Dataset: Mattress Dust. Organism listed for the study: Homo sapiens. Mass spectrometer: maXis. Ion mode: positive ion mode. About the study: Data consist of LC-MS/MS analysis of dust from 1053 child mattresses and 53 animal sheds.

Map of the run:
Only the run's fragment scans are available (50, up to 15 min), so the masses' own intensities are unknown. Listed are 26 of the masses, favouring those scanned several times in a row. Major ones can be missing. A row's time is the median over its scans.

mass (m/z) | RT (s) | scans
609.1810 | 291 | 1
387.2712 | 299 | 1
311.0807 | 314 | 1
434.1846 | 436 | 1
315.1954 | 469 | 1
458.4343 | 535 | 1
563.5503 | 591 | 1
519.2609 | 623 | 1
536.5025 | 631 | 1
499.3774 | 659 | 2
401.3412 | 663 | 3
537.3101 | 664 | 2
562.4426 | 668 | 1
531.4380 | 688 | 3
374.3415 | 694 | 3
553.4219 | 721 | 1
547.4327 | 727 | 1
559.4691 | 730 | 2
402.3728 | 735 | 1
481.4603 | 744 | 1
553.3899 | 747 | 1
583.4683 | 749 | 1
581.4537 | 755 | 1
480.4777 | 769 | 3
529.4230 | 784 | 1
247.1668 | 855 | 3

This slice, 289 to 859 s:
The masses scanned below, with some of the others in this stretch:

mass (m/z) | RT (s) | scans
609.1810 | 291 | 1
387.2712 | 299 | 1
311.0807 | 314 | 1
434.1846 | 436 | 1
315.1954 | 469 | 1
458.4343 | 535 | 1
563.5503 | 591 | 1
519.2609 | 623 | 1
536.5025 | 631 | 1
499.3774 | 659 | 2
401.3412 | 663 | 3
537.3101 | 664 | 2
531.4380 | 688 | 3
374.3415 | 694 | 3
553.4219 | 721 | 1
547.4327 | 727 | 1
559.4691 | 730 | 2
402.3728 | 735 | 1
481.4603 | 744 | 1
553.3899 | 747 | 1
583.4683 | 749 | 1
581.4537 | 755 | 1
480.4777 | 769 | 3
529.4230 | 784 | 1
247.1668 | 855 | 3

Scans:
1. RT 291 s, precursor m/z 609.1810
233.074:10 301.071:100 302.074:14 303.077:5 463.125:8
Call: The ion is C28H33O15+. Class: Flavonoids.
Candidates for C28H32O15 [M+H]+, with the chance of each:
11% COc1ccc(-c2oc3cc(OC4OC(CO)C(O)C(O)C4OC4OC(C)C(O)C(O)C4O)cc(O)c3c(=O)c2O)cc1
8% Diosmin, COc1ccc(-c2cc(=O)c3c(O)cc(OC4OC(COC5OC(C)C(O)C(O)C5O)C(O)C(O)C4O)cc3o2)cc1O
4% Cc1ccc(-c2oc3cc(O)cc(O)c3c(=O)c2OC2OC(COC3OC(C)C(O)C(O)C3O)C(O)C(O)C2O)cc1O
77% other
Fragment ions:
301.071 C16H13O6+
463.125 C22H23O11+

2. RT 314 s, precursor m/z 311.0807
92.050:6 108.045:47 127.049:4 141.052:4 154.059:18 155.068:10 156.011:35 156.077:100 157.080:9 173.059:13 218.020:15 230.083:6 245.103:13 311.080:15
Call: [M+H]+ of C12H14N4O4S, probably Sulfadimethoxine, COc1cc(NS(=O)(=O)c2ccc(N)cc2)nc(OC)n1. Class: Benzene and substituted derivatives.
Candidates for C12H14N4O4S [M+H]+, with the chance of each:
78% Sulfadimethoxine, COc1cc(NS(=O)(=O)c2ccc(N)cc2)nc(OC)n1
9% sulphamoprine, COc1cc(OC)nc(NS(=O)(=O)c2ccc(N)cc2)n1
5% Sulfadoxine, COc1ncnc(NS(=O)(=O)c2ccc(N)cc2)c1OC
8% other
Fragment ions:
92.050 C6H6N+
108.045 C6H6NO+
127.049 C5H7N2O2+
154.059 C6H8N3O2+
156.011 C6H6NO2S+
156.077 C6H10N3O2+
245.103 C12H13N4O2+ loss of H2O2S
311.080 C12H15N4O4S+ precursor

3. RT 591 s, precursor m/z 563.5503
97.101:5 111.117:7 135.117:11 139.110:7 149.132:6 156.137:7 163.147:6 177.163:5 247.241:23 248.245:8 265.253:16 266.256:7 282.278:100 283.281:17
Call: The ion is C36H71N2O2+.
Fragment ions:
97.101 C7H13+
111.117 C8H15+
135.117 C10H15+
139.110 C9H15O+
149.132 C11H17+
156.137 C9H18NO+
163.147 C12H19+
177.163 C13H21+
247.241 C18H31+
265.253 C18H33O+
282.278 C18H36NO+

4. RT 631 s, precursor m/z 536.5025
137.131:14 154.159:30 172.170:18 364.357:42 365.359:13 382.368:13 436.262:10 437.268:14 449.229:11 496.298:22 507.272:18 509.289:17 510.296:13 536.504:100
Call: Low-mass fragments fit 154.159 C10H20N+.

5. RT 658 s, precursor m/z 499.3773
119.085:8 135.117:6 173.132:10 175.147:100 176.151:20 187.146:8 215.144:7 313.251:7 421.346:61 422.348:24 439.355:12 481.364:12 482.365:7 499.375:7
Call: The ion is C32H51O4+.
Fragment ions:
119.085 C9H11+
135.117 C10H15+
173.132 C13H17+
175.147 C13H19+
187.146 C14H19+
215.144 C15H19O+
313.251 C22H33O+
421.346 C30H45O+ loss of C2H6O3
439.355 C30H47O2+ loss of C2H4O2
481.364 C32H49O3+ loss of H2O
499.375 C32H51O4+ precursor

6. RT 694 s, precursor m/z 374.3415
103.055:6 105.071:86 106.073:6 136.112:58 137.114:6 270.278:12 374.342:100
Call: Ion C25H44NO+, likely [M+H]+ of C25H43NO; structure open.
Candidates for C25H43NO [M+H]+, with the chance of each:
22% CCCCCCCCCCCCCCCC(=O)N(C)CCc1ccccc1 (in silico)
78% other
Fragment ions:
103.055 C8H7+
105.071 C8H9+
136.112 C9H14N+
270.278 C17H36NO+
374.342 C25H44NO+ precursor

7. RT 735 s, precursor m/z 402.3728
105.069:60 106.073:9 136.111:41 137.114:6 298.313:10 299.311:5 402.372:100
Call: Ion C27H48NO+, likely [M+H]+ of C27H47NO; structure open.
Candidates for C27H47NO [M+H]+, with the chance of each:
22% CCCCCCCCCCCCCCCCCC(=O)N(C)CCc1ccccc1 (in silico)
78% other
Fragment ions:
105.069 C8H9+
136.111 C9H14N+
298.313 C19H40NO+
402.372 C27H48NO+ precursor

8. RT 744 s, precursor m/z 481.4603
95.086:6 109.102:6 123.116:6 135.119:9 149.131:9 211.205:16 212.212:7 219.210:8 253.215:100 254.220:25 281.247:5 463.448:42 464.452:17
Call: Ion C31H61O3+, likely [M+H]+ of C31H60O3; structure open.
Candidates for C31H60O3 [M+H]+, with the chance of each:
8% 25-hydroxyhentriacontane-14,16-dione, CCCCCCCCCCCCCC(=O)CC(=O)CCCCCCCCC(O)CCCCCC
3% CCCCCCCCCCCCCC(=O)CC(=O)CCCCCCCCCCCC(O)CCC (in silico)
89% other
Fragment ions:
95.086 C7H11+
109.102 C8H13+
123.116 C9H15+
135.119 C10H15+
149.131 C11H17+
211.205 C14H27O+
219.210 C16H27+
253.215 C16H29O2+
281.247 C18H33O2+
463.448 C31H59O2+ loss of H2O

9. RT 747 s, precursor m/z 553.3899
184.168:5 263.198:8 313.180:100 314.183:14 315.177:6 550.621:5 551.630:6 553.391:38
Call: Ion C30H58NaO5S+, likely [M+Na]+ of C30H58O5S; structure open.
Candidates for C30H58O5S [M+Na]+, with the chance of each:
37% Didodecyl 3,3'-sulphinylbispropionate, CCCCCCCCCCCCOC(=O)CC[S+]([O-])CCC(=O)OCCCCCCCCCCCC
63% other

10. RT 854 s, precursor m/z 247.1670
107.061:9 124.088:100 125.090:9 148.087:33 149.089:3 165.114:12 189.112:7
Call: Tentative composition C12H19N6+.
Fragment ions:
107.061 C6H7N2+
124.088 C6H10N3+
148.087 C8H10N3+ loss of C4H9N3
165.114 C8H13N4+ loss of C4H6N2
189.112 C10H13N4+ loss of C2H6N2

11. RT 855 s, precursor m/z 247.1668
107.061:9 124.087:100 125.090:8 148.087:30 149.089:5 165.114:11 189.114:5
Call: Tentative composition C12H19N6+.
Fragment ions:
107.061 C6H7N2+
124.087 C6H10N3+
148.087 C8H10N3+ loss of C4H9N3
165.114 C8H13N4+ loss of C4H6N2
189.114 C10H13N4+ loss of C2H6N2

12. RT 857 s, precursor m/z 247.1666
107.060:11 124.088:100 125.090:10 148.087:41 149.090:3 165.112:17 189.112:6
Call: Tentative composition C12H19N6+.
Fragment ions:
107.060 C6H7N2+
124.088 C6H10N3+
148.087 C8H10N3+ loss of C4H9N3
165.112 C8H13N4+ loss of C4H6N2
189.112 C10H13N4+ loss of C2H6N2

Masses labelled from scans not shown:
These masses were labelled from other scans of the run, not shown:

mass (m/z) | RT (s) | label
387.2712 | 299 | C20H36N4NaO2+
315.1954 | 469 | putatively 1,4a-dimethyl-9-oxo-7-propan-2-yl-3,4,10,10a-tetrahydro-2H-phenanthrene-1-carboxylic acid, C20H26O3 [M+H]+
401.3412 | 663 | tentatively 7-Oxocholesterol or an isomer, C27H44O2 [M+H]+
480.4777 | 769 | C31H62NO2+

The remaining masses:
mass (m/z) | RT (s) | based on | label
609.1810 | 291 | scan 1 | C28H33O15+
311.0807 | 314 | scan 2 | likely Sulfadimethoxine, C12H14N4O4S [M+H]+, often an added standard
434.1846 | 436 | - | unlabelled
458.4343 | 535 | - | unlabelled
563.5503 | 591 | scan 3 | C36H71N2O2+
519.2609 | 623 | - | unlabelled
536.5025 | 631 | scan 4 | unlabelled
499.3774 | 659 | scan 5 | C32H51O4+
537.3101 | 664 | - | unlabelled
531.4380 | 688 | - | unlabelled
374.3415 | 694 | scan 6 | probably C25H43NO [M+H]+
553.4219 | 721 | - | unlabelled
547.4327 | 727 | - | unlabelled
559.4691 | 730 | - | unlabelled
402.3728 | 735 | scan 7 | probably C27H47NO [M+H]+
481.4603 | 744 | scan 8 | probably C31H60O3 [M+H]+
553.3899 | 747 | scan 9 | probably C30H58O5S [M+Na]+
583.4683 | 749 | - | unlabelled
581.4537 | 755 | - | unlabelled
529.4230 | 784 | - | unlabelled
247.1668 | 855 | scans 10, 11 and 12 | tentatively C12H19N6+